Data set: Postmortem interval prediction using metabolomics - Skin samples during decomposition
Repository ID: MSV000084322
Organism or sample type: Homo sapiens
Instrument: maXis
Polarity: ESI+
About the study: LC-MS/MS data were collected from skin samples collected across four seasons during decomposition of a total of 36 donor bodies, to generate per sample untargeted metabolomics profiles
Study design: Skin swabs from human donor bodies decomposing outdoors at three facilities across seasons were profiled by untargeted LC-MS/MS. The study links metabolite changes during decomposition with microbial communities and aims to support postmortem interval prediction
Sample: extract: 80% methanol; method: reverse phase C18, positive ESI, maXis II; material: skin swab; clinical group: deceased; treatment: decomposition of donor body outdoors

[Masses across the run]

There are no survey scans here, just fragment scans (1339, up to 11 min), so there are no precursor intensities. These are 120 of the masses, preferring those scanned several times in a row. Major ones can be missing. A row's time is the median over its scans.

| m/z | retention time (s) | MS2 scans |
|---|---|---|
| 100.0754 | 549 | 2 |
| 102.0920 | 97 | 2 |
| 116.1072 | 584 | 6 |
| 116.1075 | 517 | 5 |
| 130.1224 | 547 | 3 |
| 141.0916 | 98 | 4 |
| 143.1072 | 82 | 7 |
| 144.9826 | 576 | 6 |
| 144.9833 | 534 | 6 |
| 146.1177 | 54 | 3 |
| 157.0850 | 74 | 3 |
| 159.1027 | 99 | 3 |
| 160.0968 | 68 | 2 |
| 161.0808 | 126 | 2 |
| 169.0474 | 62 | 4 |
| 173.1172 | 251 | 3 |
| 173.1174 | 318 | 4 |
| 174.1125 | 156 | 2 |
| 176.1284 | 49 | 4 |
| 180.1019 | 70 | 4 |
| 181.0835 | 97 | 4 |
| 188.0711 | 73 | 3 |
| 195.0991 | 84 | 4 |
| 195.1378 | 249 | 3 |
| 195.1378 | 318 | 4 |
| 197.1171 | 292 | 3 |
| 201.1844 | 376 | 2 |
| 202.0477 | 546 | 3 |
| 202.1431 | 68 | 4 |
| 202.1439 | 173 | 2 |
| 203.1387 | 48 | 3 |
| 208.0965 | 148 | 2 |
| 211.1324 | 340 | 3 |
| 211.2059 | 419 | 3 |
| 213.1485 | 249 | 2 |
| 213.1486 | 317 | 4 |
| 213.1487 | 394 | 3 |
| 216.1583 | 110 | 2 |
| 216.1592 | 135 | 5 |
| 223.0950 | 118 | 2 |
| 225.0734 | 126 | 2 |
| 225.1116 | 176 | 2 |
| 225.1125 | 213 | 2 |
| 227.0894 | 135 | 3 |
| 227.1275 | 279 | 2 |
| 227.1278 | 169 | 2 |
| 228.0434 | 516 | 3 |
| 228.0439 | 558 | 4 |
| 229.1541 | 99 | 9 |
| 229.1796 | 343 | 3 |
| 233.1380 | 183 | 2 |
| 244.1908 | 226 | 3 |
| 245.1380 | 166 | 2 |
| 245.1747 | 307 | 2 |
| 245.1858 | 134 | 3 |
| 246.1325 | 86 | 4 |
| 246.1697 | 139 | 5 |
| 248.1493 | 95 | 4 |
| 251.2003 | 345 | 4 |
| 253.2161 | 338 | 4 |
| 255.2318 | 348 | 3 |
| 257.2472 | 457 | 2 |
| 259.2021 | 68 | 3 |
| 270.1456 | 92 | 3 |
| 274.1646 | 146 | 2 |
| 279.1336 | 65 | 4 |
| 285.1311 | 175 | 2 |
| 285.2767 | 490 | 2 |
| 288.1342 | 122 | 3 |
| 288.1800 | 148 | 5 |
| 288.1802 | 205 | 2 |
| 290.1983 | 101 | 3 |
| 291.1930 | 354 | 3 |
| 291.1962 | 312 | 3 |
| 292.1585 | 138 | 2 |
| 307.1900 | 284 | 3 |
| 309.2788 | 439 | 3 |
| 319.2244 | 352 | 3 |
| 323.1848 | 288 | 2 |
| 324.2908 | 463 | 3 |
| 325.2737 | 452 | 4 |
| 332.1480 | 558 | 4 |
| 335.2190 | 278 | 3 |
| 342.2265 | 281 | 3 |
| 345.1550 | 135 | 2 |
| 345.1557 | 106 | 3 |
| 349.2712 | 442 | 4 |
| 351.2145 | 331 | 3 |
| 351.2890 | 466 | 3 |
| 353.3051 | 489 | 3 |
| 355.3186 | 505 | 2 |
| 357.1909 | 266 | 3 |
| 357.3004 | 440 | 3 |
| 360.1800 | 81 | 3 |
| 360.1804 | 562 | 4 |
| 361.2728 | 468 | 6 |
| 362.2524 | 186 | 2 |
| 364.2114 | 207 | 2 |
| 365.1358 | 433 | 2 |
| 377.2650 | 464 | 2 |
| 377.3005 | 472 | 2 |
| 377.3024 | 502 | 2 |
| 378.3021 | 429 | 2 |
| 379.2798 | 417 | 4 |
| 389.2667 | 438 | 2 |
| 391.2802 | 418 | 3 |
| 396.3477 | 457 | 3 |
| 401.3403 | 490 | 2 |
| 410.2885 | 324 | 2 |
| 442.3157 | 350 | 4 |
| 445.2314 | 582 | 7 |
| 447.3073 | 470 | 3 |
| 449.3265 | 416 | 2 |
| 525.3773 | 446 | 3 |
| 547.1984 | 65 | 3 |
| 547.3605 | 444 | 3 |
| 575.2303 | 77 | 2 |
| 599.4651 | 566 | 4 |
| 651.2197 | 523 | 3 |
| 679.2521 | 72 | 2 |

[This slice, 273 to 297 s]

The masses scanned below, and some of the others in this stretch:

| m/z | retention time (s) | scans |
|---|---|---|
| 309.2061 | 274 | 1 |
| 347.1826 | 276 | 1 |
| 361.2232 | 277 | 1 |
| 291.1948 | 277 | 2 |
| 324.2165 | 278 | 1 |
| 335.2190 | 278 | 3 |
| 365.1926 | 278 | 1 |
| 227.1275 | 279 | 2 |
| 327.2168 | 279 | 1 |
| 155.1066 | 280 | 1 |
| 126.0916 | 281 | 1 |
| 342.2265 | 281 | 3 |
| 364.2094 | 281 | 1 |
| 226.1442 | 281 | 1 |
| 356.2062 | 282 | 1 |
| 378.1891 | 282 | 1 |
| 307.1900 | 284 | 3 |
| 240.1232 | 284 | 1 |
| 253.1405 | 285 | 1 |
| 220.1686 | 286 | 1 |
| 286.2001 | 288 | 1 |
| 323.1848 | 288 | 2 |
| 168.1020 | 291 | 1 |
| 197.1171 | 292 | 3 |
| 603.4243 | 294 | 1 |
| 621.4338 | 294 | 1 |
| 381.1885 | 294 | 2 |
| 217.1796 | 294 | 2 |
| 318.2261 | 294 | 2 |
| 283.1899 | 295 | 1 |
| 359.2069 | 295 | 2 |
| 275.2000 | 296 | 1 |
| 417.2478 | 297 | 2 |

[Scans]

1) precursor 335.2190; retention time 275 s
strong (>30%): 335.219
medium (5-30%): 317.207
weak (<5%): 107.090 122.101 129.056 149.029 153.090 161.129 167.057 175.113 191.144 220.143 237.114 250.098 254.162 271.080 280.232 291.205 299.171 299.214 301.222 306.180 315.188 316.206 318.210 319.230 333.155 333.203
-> Composition C18H32NaO4+; not identified further. This ion alone may not settle the call.

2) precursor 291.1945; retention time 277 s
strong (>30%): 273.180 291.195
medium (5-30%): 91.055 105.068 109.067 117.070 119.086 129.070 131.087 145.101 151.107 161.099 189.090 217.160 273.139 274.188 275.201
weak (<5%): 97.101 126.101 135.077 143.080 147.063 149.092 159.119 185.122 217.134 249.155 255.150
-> Composition C18H27O3+; not identified further.

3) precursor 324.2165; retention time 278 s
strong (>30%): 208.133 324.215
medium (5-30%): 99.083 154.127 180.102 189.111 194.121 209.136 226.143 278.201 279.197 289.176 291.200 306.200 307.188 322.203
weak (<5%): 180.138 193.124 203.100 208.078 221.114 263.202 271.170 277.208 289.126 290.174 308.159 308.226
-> Best ion formula, uncertain: C18H30NO4+.

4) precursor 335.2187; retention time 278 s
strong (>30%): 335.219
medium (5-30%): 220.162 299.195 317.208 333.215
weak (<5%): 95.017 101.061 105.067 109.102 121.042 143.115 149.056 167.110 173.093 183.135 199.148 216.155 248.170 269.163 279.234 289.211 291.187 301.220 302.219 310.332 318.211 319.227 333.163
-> Best ion formula, uncertain: C18H32NaO4+. This ion alone may not settle the call.

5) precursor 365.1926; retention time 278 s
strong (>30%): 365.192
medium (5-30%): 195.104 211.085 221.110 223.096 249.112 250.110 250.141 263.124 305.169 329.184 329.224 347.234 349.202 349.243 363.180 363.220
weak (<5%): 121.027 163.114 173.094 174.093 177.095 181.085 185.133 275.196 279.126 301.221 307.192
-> Best ion formula, uncertain: C20H29O6+. This ion alone may not settle the call.

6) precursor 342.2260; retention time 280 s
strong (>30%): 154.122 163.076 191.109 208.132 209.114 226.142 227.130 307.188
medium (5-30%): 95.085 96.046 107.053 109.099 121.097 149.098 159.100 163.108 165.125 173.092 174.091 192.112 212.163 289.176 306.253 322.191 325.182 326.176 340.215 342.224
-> Best ion formula, uncertain: C18H32NO5+. Estimated probability 0.54.
Peaks: m/z 95.085 C7H11+; m/z 96.046 C5H6NO+; m/z 149.098 C10H13O+ (loss of C8H19NO4); m/z 154.122 C9H16NO+ (loss of C9H16O4); m/z 159.100 C8H15O3+ (loss of C10H17NO2); m/z 163.076 C10H11O2+; m/z 174.091 C11H12NO+; m/z 208.132 C12H18NO2+ (loss of C6H14O3); m/z 212.163 C12H22NO2+ (loss of C6H10O3); m/z 226.142 C12H20NO3+ (loss of C6H12O2); m/z 227.130 C12H19O4+ (loss of C6H13NO); m/z 307.188 C18H27O4+ (loss of H2O + NH3); m/z 342.224 C18H32NO5+ (precursor)

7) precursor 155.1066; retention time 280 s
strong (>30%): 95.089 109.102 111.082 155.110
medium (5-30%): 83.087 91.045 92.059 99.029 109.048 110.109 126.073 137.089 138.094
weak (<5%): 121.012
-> Neutral losses: CH2O2 to 109.102. Small ions: 109.102 C8H13+, 83.087 C6H11+. No formula scored well. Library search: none.

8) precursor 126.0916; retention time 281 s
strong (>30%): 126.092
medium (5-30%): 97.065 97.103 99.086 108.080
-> Likely formula C7H11NO ([M+H]+, ion C7H12NO+). Estimated probability 0.89.
Peaks: m/z 97.065 C6H9O+ (loss of CH3N); m/z 108.080 C7H10N+ (loss of H2O); m/z 126.092 C7H12NO+ (precursor)

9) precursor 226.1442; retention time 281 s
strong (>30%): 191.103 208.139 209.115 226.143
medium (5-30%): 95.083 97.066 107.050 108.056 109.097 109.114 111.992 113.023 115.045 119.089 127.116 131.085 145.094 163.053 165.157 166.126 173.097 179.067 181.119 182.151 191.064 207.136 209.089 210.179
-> Best ion formula, uncertain: C12H20NO3+. Some main peaks are unassigned, so the spectrum may be mixed.

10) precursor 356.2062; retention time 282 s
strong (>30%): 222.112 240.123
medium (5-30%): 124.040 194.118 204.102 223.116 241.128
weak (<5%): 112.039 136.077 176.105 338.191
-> Ranked ion formulas (unconfirmed): C18H30NO6+, score 0.66. Assuming C18H30NO6+: fragment formulas: 240.123 C12H18NO4+, 222.112 C12H16NO3+, 194.118 C11H16NO2+. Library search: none.

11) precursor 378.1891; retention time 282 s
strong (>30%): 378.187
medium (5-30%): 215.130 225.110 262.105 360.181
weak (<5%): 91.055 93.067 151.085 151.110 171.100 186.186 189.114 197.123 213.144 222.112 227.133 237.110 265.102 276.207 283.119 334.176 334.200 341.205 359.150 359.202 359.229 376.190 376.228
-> Neutral losses: H2O to 360.181, CO2 to 334.200. Ranked ion formulas (unconfirmed): C18H29NNaO6+, score 0.37. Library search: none.

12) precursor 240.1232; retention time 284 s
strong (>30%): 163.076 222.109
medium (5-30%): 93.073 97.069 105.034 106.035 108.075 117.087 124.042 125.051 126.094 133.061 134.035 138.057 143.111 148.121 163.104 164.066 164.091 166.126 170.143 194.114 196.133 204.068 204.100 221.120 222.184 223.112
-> Best ion formula, uncertain: C12H18NO4+.

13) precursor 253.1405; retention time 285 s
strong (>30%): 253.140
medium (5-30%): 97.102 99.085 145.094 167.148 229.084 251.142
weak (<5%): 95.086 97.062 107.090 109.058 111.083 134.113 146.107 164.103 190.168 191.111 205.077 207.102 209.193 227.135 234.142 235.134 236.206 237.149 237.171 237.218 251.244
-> Small ions: 97.102 C7H13+, 95.086 C7H11+. No formula scored well. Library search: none.

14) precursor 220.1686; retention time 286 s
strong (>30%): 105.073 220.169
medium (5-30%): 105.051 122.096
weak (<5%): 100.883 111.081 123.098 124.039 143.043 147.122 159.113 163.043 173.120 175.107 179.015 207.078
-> Composition C14H22NO+; not identified further. This scan alone may not settle the call.

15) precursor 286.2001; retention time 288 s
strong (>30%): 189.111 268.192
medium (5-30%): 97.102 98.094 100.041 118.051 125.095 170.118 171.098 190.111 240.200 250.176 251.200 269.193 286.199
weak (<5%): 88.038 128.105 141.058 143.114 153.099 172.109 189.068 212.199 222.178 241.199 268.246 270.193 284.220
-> Composition C15H28NO4+; not identified further. Estimated probability 1.00.
Peaks: m/z 88.038 C3H6NO2+ (loss of C12H22O2); m/z 97.102 C7H13+ (loss of C8H15NO4); m/z 118.051 C4H8NO3+ (loss of C11H20O); m/z 125.095 C8H13O+ (loss of C7H15NO3); m/z 170.118 C9H16NO2+ (loss of C6H12O2); m/z 189.111 C9H17O4+ (loss of C6H11N); m/z 212.199 C13H26NO+ (loss of C2H2O3); m/z 268.192 C15H26NO3+ (loss of H2O); m/z 286.199 C15H28NO4+ (precursor)

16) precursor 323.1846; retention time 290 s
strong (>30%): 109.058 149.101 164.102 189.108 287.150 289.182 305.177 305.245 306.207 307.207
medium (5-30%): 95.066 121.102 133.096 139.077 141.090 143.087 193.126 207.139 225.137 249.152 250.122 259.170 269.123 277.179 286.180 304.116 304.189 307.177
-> Best ion formula, uncertain: C18H27O5+. Some main peaks are unassigned, so the spectrum may be mixed.

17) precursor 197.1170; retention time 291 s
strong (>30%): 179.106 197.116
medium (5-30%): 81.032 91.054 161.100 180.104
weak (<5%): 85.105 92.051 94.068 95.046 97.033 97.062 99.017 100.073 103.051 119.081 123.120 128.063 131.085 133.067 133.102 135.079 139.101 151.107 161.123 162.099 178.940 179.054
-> Likely formula C11H16O3 ([M+H]+, ion C11H17O3+).

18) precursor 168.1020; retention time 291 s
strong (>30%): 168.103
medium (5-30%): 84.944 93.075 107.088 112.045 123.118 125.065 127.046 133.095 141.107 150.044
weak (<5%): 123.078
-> Best ion formula, uncertain: C9H14NO2+. This scan alone may not settle the call.

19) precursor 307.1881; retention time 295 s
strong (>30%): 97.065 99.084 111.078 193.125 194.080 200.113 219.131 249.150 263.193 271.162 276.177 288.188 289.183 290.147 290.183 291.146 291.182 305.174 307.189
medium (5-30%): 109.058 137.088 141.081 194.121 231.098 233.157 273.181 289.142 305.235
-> Best ion formula, uncertain: C18H27O4+. This scan alone may not settle the call. Some main peaks are unassigned, so the spectrum may be mixed.

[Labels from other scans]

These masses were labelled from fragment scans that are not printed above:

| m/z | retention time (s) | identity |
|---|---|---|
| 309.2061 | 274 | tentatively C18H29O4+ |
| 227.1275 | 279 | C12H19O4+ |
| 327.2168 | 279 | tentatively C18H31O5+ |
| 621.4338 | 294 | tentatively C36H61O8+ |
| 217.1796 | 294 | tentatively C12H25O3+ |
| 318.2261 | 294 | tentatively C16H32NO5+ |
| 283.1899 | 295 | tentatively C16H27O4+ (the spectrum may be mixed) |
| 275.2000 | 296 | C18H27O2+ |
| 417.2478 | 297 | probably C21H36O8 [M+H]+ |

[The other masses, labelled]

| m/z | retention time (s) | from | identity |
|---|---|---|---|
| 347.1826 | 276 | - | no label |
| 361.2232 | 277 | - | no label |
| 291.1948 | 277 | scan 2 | probably C18H27O3+ |
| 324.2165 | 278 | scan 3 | tentatively C18H30NO4+ |
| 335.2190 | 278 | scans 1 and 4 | probably C18H32NaO4+ |
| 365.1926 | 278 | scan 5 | tentatively C20H29O6+ |
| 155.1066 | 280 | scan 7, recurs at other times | no label (perhaps background, or a peak's tail) |
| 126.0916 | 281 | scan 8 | probably C7H11NO [M+H]+ |
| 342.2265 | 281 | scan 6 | tentatively C18H32NO5+ |
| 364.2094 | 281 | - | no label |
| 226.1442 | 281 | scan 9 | tentatively C12H20NO3+ (the spectrum may be mixed) |
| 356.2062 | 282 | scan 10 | no label |
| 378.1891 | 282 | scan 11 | no label |
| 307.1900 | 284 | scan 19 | tentatively C18H27O4+ (the spectrum may be mixed) |
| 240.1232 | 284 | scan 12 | tentatively C12H18NO4+ |
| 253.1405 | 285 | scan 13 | no label |
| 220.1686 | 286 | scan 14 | probably C14H22NO+ |
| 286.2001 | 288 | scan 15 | C15H28NO4+ |
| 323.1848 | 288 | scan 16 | tentatively C18H27O5+ (the spectrum may be mixed) |
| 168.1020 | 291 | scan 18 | tentatively C9H14NO2+ |
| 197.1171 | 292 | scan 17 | probably C11H16O3 [M+H]+ |
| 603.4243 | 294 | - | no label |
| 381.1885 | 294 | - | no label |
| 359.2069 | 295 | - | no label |